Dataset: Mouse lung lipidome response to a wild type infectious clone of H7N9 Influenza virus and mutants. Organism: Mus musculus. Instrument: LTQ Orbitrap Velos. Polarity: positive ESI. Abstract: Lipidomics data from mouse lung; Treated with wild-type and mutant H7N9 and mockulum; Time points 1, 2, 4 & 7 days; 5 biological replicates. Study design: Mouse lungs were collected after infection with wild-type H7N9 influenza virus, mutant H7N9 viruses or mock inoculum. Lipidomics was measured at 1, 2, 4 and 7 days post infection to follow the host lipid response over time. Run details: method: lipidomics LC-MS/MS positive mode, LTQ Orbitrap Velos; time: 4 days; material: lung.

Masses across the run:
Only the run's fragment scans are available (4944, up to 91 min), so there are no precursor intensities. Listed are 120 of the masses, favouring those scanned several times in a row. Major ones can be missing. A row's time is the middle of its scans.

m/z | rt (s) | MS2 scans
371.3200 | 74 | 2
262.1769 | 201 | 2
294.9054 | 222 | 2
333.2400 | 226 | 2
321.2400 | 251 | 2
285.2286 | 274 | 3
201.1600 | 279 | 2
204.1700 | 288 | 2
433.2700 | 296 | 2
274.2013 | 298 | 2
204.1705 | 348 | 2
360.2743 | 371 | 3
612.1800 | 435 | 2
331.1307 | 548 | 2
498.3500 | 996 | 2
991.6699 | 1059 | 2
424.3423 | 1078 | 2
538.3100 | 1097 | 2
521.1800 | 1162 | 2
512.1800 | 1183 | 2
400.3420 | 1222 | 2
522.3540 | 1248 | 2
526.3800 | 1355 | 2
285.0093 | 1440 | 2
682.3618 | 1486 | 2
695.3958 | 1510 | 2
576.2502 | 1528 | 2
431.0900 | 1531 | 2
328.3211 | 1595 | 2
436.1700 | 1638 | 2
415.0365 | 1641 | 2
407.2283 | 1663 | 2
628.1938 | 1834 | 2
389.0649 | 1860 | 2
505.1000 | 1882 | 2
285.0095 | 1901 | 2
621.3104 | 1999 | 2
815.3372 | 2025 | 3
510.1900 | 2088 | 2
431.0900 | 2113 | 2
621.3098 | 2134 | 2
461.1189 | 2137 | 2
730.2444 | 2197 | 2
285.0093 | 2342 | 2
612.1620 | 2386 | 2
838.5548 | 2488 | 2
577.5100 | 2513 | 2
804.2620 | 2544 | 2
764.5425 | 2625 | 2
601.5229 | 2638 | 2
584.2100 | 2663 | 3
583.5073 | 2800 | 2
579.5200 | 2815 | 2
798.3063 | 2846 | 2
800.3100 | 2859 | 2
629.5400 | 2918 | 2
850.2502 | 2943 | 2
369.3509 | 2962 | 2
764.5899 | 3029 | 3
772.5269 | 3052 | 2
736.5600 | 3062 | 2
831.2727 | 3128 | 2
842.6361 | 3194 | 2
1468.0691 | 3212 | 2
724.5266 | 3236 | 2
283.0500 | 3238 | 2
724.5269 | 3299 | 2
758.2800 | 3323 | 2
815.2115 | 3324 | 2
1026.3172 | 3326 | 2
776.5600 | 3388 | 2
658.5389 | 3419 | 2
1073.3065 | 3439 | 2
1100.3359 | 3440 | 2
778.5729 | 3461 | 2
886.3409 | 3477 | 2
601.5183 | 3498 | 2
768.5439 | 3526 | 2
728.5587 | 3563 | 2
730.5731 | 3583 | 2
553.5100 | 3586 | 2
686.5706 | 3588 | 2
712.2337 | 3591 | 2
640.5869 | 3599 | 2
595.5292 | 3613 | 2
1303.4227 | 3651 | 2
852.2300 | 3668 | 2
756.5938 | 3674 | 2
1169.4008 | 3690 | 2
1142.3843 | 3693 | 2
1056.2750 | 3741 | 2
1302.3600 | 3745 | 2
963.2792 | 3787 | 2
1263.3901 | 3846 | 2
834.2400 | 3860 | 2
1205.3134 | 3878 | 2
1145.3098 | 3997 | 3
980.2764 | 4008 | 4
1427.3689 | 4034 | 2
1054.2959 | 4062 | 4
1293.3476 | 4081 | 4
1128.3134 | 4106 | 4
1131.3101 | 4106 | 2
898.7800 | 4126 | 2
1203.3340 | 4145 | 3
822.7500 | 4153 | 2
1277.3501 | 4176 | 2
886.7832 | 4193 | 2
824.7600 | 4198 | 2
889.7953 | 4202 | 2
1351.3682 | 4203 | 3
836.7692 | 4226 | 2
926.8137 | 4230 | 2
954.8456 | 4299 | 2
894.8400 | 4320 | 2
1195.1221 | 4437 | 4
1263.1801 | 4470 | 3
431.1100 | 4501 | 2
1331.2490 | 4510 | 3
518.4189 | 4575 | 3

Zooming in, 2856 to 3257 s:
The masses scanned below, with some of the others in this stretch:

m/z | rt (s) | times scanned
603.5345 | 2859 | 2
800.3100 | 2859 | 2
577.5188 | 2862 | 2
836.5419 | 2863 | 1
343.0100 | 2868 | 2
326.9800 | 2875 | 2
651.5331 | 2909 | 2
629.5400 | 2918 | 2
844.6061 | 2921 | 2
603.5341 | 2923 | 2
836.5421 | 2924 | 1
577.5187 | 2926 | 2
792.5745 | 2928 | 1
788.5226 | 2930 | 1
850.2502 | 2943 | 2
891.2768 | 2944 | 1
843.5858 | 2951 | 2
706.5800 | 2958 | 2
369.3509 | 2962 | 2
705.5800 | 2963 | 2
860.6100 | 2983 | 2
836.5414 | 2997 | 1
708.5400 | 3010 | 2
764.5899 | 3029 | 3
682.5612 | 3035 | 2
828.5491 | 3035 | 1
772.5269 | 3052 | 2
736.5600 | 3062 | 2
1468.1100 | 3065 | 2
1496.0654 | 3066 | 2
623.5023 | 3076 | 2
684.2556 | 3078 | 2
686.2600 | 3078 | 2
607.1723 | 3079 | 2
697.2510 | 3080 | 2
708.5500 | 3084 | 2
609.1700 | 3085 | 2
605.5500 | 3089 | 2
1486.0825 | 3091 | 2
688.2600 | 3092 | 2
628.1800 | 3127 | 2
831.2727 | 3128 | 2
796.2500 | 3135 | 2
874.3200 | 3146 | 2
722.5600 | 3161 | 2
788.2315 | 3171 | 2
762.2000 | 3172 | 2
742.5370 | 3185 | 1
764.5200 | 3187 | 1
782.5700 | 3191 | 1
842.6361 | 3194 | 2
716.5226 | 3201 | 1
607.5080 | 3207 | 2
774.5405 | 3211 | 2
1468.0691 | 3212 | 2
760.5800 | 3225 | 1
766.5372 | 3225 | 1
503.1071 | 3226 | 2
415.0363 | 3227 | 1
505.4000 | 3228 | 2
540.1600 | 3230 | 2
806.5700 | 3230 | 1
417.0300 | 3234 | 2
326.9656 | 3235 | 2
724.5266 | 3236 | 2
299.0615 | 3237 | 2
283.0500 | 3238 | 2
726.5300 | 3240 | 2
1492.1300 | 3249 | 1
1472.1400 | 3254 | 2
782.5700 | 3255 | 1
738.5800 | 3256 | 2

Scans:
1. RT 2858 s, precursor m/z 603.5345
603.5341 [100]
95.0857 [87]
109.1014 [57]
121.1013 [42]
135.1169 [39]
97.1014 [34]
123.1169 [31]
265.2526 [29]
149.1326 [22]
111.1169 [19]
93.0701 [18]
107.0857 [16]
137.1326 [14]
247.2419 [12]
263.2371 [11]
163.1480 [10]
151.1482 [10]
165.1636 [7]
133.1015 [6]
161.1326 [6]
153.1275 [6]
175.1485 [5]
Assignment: Likely formula C39H72O5 ([M+H-H2O]+, ion C39H71O4+). Estimated probability 0.91. Class: Glycerolipids.
Fragment ions: 93.0701 C7H9+ | 95.0857 C7H11+ | 97.1014 C7H13+ | 107.0857 C8H11+ | 109.1014 C8H13+ | 111.1169 C8H15+ | 121.1013 C9H13+ | 123.1169 C9H15+ | 133.1015 C10H13+ | 135.1169 C10H15+ | 137.1326 C10H17+ | 149.1326 C11H17+ | 151.1482 C11H19+ | 153.1275 C10H17O+ | 161.1326 C12H17+ | 163.1480 C12H19+ | 165.1636 C12H21+ | 175.1485 C13H19+ | 247.2419 C18H31+ | 263.2371 C18H31O+ | 265.2526 C18H33O+ | 603.5341 C39H71O4+ (precursor)

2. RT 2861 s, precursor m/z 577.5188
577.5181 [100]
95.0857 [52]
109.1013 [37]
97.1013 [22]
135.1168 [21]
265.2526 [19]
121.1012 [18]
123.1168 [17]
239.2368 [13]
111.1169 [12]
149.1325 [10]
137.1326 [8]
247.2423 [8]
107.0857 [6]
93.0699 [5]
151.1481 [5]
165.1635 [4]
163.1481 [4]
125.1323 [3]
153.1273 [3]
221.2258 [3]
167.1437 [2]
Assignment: Ion formula C37H69O4+; adduct and structure open. Estimated probability 1.00.
Fragment ions: 93.0699 C7H9+ | 95.0857 C7H11+ | 97.1013 C7H13+ | 107.0857 C8H11+ | 109.1013 C8H13+ | 111.1169 C8H15+ | 121.1012 C9H13+ | 123.1168 C9H15+ | 125.1323 C9H17+ | 135.1168 C10H15+ | 137.1326 C10H17+ | 149.1325 C11H17+ | 151.1481 C11H19+ | 153.1273 C10H17O+ | 163.1481 C12H19+ | 165.1635 C12H21+ | 221.2258 C16H29+ | 239.2368 C16H31O+ | 247.2423 C18H31+ | 265.2526 C18H33O+ | 577.5181 C37H69O4+ (precursor)

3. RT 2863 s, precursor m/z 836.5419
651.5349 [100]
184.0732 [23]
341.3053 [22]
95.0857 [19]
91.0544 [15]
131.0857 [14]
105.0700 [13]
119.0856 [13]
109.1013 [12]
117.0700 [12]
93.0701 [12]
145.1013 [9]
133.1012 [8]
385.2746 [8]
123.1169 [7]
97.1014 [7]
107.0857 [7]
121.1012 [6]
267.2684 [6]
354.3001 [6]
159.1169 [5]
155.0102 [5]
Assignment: Fragments are those of a phosphatidylserine. Mass fits PS 40:6, C46H78NO10P, as [M+H]+. Sum composition; the individual chains are not resolved.
Fragment ions: 91.0544 C7H7+ | 93.0701 C7H9+ | 95.0857 C7H11+ | 97.1014 C7H13+ | 105.0700 C8H9+ | 107.0857 C8H11+ | 109.1013 C8H13+ | 117.0700 C9H9+ | 119.0856 C9H11+ | 121.1012 C9H13+ | 123.1169 C9H15+ | 131.0857 C10H11+ | 133.1012 C10H13+ | 145.1013 C11H13+ | 155.0102 C3H8O5P+ | 159.1169 C12H15+ | 267.2684 C18H35O+ | 341.3053 C21H41O3+ | 354.3001 C21H40NO3+ | 385.2746 C25H37O3+

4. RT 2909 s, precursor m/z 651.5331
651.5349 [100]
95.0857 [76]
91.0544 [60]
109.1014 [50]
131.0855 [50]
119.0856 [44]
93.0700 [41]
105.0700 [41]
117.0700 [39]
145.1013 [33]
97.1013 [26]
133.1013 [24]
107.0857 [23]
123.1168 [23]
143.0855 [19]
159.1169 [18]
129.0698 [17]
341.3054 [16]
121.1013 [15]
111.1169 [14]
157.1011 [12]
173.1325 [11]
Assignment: Likely formula C43H72O5 ([M+H-H2O]+, ion C43H71O4+). Estimated probability 0.95. Class: Glycerolipids.
Fragment ions: 91.0544 C7H7+ | 93.0700 C7H9+ | 95.0857 C7H11+ | 97.1013 C7H13+ | 105.0700 C8H9+ | 107.0857 C8H11+ | 109.1014 C8H13+ | 111.1169 C8H15+ | 117.0700 C9H9+ | 119.0856 C9H11+ | 121.1013 C9H13+ | 123.1168 C9H15+ | 129.0698 C10H9+ | 131.0855 C10H11+ | 133.1013 C10H13+ | 143.0855 C11H11+ | 145.1013 C11H13+ | 157.1011 C12H13+ | 159.1169 C12H15+ | 173.1325 C13H17+ | 341.3054 C21H41O3+ | 651.5349 C43H71O4+ (precursor)

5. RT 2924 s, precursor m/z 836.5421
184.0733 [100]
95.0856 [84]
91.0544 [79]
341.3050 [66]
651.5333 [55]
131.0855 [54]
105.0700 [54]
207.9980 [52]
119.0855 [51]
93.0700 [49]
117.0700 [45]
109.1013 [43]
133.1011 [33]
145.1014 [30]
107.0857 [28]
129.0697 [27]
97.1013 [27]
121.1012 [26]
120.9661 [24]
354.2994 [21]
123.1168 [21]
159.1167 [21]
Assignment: Lipid PS 40:6 (C46H78NO10P, [M+H]+); chains and positions are not fixed. Estimated probability 0.97.
Fragment ions: 91.0544 C7H7+ | 93.0700 C7H9+ | 95.0856 C7H11+ | 97.1013 C7H13+ | 105.0700 C8H9+ | 107.0857 C8H11+ | 109.1013 C8H13+ | 117.0700 C9H9+ | 119.0855 C9H11+ | 121.1012 C9H13+ | 123.1168 C9H15+ | 129.0697 C10H9+ | 131.0855 C10H11+ | 133.1011 C10H13+ | 145.1014 C11H13+ | 159.1167 C12H15+ | 184.0733 C5H15NO4P+ | 341.3050 C21H41O3+ | 354.2994 C21H40NO3+

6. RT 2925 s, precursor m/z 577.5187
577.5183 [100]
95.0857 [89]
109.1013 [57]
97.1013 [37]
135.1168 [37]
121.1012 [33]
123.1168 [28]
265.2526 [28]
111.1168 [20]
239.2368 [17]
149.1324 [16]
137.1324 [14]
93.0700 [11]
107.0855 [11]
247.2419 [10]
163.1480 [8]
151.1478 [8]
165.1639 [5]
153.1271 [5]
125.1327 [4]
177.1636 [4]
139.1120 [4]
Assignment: Ion formula C37H69O4+; adduct and structure open. Estimated probability 1.00.
Fragment ions: 93.0700 C7H9+ | 95.0857 C7H11+ | 97.1013 C7H13+ | 107.0855 C8H11+ | 109.1013 C8H13+ | 111.1168 C8H15+ | 121.1012 C9H13+ | 123.1168 C9H15+ | 125.1327 C9H17+ | 135.1168 C10H15+ | 137.1324 C10H17+ | 139.1120 C9H15O+ | 149.1324 C11H17+ | 151.1478 C11H19+ | 153.1271 C10H17O+ | 163.1480 C12H19+ | 165.1639 C12H21+ | 177.1636 C13H21+ | 239.2368 C16H31O+ | 247.2419 C18H31+ | 265.2526 C18H33O+ | 577.5183 C37H69O4+ (precursor)

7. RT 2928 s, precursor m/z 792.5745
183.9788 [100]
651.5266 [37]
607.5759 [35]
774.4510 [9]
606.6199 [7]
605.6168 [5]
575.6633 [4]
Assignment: Lipid PS 36:0 (C42H82NO10P, [M+H]+); chains and positions are not fixed. Estimated probability 1.00.
Fragment ions: 606.6199 C40H80NO2+

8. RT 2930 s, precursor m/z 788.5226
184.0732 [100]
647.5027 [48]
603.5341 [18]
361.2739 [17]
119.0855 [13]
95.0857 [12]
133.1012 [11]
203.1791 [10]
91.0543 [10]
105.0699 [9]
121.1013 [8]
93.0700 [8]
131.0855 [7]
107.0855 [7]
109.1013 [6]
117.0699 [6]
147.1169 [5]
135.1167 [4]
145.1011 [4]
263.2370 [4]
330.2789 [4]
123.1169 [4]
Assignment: Ion formula C45H75NO8P+; adduct and structure open. Estimated probability 1.00.
Fragment ions: 91.0543 C7H7+ | 93.0700 C7H9+ | 95.0857 C7H11+ | 105.0699 C8H9+ | 107.0855 C8H11+ | 109.1013 C8H13+ | 117.0699 C9H9+ | 119.0855 C9H11+ | 121.1013 C9H13+ | 123.1169 C9H15+ | 131.0855 C10H11+ | 133.1012 C10H13+ | 135.1167 C10H15+ | 145.1011 C11H13+ | 147.1169 C11H15+ | 184.0732 C5H15NO4P+ | 203.1791 C15H23+ | 263.2370 C18H31O+ | 330.2789 C22H36NO+ | 361.2739 C23H37O3+ | 603.5341 C39H71O4+ | 647.5027 C43H67O4+

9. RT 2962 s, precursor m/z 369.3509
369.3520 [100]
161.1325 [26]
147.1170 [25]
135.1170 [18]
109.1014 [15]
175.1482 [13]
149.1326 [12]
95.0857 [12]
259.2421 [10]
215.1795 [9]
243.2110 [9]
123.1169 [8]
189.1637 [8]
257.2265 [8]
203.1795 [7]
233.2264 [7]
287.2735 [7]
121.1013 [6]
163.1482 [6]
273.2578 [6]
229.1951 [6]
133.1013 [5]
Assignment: Ion formula C27H45+; adduct and structure open. Estimated probability 1.00.
Fragment ions: 95.0857 C7H11+ | 109.1014 C8H13+ | 121.1013 C9H13+ | 123.1169 C9H15+ | 133.1013 C10H13+ | 135.1170 C10H15+ | 147.1170 C11H15+ | 149.1326 C11H17+ | 161.1325 C12H17+ | 163.1482 C12H19+ | 175.1482 C13H19+ | 189.1637 C14H21+ | 203.1795 C15H23+ | 215.1795 C16H23+ | 229.1951 C17H25+ | 233.2264 C17H29+ | 243.2110 C18H27+ | 257.2265 C19H29+ | 259.2421 C19H31+ | 273.2578 C20H33+ | 287.2735 C21H35+ | 369.3520 C27H45+ (precursor)

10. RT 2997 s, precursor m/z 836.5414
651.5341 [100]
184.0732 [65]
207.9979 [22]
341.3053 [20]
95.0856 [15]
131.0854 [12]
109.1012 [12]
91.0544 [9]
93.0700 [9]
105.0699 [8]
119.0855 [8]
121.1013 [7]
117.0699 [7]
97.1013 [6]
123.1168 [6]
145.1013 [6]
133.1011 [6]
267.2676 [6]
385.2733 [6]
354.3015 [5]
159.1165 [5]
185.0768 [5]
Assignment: Lipid PS 40:6 (C46H78NO10P, [M+H]+); chains and positions are not fixed. Estimated probability 0.99.
Fragment ions: 91.0544 C7H7+ | 93.0700 C7H9+ | 95.0856 C7H11+ | 97.1013 C7H13+ | 105.0699 C8H9+ | 109.1012 C8H13+ | 117.0699 C9H9+ | 119.0855 C9H11+ | 121.1013 C9H13+ | 123.1168 C9H15+ | 131.0854 C10H11+ | 133.1011 C10H13+ | 145.1013 C11H13+ | 159.1165 C12H15+ | 184.0732 C5H15NO4P+ | 267.2676 C18H35O+ | 341.3053 C21H41O3+ | 354.3015 C21H40NO3+

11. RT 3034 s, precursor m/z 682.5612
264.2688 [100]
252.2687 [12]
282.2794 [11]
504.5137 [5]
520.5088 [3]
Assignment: Likely formula C40H77NO8 ([M+H-H2O]+, ion C40H76NO7+). Estimated probability 0.99.
Fragment ions: 252.2687 C17H34N+ | 264.2688 C18H34N+ | 282.2794 C18H36NO+ | 504.5137 C34H66NO+

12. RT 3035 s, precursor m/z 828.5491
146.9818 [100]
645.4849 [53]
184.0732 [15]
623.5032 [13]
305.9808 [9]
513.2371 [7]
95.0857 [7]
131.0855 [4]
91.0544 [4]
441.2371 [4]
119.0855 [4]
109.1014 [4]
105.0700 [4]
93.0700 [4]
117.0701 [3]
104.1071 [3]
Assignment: Lipid PC 38:6 (C46H80NO8P, [M+Na]+); chains and positions are not fixed. Estimated probability 0.92.
Fragment ions: 91.0544 C7H7+ | 95.0857 C7H11+ | 119.0855 C9H11+ | 131.0855 C10H11+ | 146.9818 C2H5NaO4P+ | 441.2371 C21H39NaO6P+ | 513.2371 C27H39NaO6P+

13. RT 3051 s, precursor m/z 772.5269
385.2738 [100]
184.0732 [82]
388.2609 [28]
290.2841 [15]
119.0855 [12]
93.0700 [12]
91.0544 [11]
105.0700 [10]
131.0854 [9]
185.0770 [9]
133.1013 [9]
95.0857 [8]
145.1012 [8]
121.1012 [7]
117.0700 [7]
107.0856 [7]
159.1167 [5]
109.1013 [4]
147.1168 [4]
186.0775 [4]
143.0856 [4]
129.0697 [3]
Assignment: Ion formula C45H75NO7P+; adduct and structure open. Estimated probability 0.99.
Fragment ions: 91.0544 C7H7+ | 93.0700 C7H9+ | 95.0857 C7H11+ | 105.0700 C8H9+ | 107.0856 C8H11+ | 109.1013 C8H13+ | 117.0700 C9H9+ | 119.0855 C9H11+ | 121.1012 C9H13+ | 131.0854 C10H11+ | 133.1013 C10H13+ | 145.1012 C11H13+ | 147.1168 C11H15+ | 159.1167 C12H15+ | 184.0732 C5H15NO4P+ | 290.2841 C20H36N+ | 385.2738 C25H37O3+ | 388.2609 C20H39NO4P+

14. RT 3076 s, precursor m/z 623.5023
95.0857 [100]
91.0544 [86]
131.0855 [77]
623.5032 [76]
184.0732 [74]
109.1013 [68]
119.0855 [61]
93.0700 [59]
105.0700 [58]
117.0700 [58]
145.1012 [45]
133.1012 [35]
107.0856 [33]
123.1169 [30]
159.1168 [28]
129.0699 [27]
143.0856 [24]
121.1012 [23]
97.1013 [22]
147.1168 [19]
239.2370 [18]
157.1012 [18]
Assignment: Precursor ion composition C41H67O4+; no structure assigned.
Fragment ions: 91.0544 C7H7+ | 93.0700 C7H9+ | 95.0857 C7H11+ | 97.1013 C7H13+ | 105.0700 C8H9+ | 107.0856 C8H11+ | 109.1013 C8H13+ | 117.0700 C9H9+ | 119.0855 C9H11+ | 121.1012 C9H13+ | 123.1169 C9H15+ | 129.0699 C10H9+ | 131.0855 C10H11+ | 133.1012 C10H13+ | 143.0856 C11H11+ | 145.1012 C11H13+ | 147.1168 C11H15+ | 157.1012 C12H13+ | 159.1168 C12H15+ | 239.2370 C16H31O+ | 623.5032 C41H67O4+ (precursor)

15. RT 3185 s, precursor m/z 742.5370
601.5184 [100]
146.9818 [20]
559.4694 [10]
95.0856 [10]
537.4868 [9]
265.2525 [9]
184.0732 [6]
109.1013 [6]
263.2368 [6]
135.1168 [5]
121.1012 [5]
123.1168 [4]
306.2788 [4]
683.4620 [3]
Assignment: Ion formula C41H77NO8P+; adduct and structure open. Estimated probability 1.00. Class: Glycerophospholipids.
Fragment ions: 95.0856 C7H11+ | 109.1013 C8H13+ | 121.1012 C9H13+ | 135.1168 C10H15+ | 184.0732 C5H15NO4P+ | 263.2368 C18H31O+ | 265.2525 C18H33O+ | 537.4868 C34H65O4+ | 601.5184 C39H69O4+

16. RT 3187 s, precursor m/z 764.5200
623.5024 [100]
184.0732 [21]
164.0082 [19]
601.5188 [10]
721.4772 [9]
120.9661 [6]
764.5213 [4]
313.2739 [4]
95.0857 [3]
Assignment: Ion formula C41H76NNaO8P+; adduct and structure open. Estimated probability 0.98.
Fragment ions: 164.0082 C2H8NNaO4P+ | 721.4772 C39H71NaO8P+ | 764.5213 C41H76NNaO8P+ (precursor)

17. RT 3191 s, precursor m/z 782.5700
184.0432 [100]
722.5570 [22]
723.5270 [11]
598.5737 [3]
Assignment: Tentative composition C44H81NO8P+. Estimated probability 0.84. Class: Glycerophospholipids.

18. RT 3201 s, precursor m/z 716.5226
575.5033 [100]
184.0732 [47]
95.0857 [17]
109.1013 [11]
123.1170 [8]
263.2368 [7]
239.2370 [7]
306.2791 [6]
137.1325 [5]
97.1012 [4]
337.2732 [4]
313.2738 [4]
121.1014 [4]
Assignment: Ion formula C39H75NO8P+; adduct and structure open. Estimated probability 1.00.
Fragment ions: 95.0857 C7H11+ | 97.1012 C7H13+ | 109.1013 C8H13+ | 123.1170 C9H15+ | 137.1325 C10H17+ | 184.0732 C5H15NO4P+ | 239.2370 C16H31O+ | 263.2368 C18H31O+ | 306.2791 C20H36NO+ | 337.2732 C21H37O3+ | 575.5033 C37H67O4+

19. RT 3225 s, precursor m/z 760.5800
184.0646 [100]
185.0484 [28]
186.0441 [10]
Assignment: Tentative composition C42H83NO8P+. Another ion of the same compound would help confirm this. Estimated probability 0.78.
Fragment ions: 186.0441 C8H11O3P+•

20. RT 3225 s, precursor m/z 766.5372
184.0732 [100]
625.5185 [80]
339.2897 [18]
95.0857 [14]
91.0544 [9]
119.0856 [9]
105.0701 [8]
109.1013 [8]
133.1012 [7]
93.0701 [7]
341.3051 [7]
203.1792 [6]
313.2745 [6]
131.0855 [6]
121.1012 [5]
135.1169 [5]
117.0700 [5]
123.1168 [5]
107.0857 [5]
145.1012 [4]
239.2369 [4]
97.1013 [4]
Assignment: Ion formula C43H77NO8P+; adduct and structure open. Estimated probability 1.00.
Fragment ions: 91.0544 C7H7+ | 93.0701 C7H9+ | 95.0857 C7H11+ | 105.0701 C8H9+ | 107.0857 C8H11+ | 109.1013 C8H13+ | 117.0700 C9H9+ | 119.0856 C9H11+ | 121.1012 C9H13+ | 123.1168 C9H15+ | 131.0855 C10H11+ | 133.1012 C10H13+ | 135.1169 C10H15+ | 145.1012 C11H13+ | 184.0732 C5H15NO4P+ | 203.1792 C15H23+ | 313.2745 C19H37O3+ | 339.2897 C21H39O3+ | 341.3051 C21H41O3+ | 625.5185 C41H69O4+

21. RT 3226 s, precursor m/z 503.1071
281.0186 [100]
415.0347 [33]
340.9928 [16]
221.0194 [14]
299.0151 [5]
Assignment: Reads as siloxane background ion. A better scan would help confirm this. Estimated probability 0.93.

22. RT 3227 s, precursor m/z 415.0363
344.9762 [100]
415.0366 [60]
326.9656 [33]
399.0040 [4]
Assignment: Reads as inorganic or metal-containing ion. Estimated probability 0.80.

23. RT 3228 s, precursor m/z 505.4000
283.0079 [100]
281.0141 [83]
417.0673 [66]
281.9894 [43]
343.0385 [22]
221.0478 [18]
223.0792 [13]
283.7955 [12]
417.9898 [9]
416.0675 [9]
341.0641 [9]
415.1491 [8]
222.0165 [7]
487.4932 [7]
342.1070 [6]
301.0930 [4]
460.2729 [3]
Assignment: Reads as siloxane background ion. A better scan would help confirm this. Estimated probability 0.93.

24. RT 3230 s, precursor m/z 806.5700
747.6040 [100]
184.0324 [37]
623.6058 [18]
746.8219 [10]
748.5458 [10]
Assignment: Tentative composition C46H81NO8P+. A better scan would help confirm this.

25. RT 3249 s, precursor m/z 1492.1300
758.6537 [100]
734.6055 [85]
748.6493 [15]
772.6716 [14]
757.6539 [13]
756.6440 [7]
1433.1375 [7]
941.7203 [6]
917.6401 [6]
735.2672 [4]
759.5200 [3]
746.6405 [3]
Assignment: Tentative composition C82H161N2O16P2+. Another ion of the same compound would help confirm this. Some main peaks are unassigned, so the spectrum may be mixed.

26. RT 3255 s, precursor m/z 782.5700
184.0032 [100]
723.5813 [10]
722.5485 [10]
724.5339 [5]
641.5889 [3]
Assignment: Probably PC 36:4, C44H80NO8P, as [M+H]+. Estimated probability 0.72.
Fragment ions: 722.5485 C42H77NO6P+

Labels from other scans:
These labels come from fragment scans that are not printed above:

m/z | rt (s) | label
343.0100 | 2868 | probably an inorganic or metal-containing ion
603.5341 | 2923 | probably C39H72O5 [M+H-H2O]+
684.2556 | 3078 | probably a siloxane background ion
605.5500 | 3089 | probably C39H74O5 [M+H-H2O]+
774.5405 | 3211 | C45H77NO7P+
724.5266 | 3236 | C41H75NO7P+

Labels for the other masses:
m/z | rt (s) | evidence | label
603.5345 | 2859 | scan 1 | probably C39H72O5 [M+H-H2O]+
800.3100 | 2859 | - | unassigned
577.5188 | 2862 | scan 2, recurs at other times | C37H69O4+ (perhaps background, or a peak's tail)
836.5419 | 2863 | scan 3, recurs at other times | PS 40:6, C46H78NO10P [M+H]+ (perhaps background, or a peak's tail)
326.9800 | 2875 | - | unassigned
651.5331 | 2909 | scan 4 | probably C43H72O5 [M+H-H2O]+
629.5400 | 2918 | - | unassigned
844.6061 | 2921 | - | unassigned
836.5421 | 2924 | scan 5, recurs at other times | PS 40:6, C46H78NO10P [M+H]+ (perhaps background, or a peak's tail)
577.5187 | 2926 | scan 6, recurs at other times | C37H69O4+ (perhaps background, or a peak's tail)
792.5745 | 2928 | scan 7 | PS 36:0, C42H82NO10P [M+H]+
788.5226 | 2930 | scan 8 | C45H75NO8P+
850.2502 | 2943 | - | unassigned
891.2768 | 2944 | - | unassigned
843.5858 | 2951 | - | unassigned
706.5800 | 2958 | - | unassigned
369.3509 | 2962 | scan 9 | C27H45+
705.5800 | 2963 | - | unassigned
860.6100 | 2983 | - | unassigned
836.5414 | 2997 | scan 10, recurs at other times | PS 40:6, C46H78NO10P [M+H]+ (perhaps background, or a peak's tail)
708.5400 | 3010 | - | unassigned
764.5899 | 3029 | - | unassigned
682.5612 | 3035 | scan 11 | probably C40H77NO8 [M+H-H2O]+
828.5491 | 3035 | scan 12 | PC 38:6, C46H80NO8P [M+Na]+
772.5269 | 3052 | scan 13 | C45H75NO7P+
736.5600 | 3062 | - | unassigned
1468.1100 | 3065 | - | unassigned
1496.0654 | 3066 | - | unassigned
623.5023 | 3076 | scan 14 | C41H67O4+
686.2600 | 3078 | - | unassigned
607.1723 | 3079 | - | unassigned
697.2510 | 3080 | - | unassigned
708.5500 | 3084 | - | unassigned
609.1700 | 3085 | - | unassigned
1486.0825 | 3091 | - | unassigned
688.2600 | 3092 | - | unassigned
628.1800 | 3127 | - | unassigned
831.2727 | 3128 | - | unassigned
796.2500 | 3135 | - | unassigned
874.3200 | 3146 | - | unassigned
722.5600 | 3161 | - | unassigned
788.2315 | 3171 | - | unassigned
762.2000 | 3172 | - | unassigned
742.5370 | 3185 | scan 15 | C41H77NO8P+
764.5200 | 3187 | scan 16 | C41H76NNaO8P+
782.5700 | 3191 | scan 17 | tentatively C44H81NO8P+
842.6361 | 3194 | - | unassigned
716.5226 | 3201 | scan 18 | C39H75NO8P+
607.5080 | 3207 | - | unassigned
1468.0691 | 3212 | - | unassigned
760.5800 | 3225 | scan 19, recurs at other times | tentatively C42H83NO8P+ (perhaps background, or a peak's tail)
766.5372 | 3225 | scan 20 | C43H77NO8P+
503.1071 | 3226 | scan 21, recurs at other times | probably a siloxane background ion (perhaps background, or a peak's tail)
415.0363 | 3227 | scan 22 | probably an inorganic or metal-containing ion
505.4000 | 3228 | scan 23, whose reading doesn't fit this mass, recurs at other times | unassigned (perhaps background, or a peak's tail)
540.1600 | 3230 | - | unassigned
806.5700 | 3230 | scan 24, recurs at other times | tentatively C46H81NO8P+ (perhaps background, or a peak's tail)
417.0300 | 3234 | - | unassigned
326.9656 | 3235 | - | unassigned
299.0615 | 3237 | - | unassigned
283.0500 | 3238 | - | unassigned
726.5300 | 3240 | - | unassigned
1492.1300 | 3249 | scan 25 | tentatively C82H161N2O16P2+ (the spectrum may be mixed)
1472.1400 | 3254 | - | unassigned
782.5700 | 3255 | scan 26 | likely PC 36:4, C44H80NO8P [M+H]+
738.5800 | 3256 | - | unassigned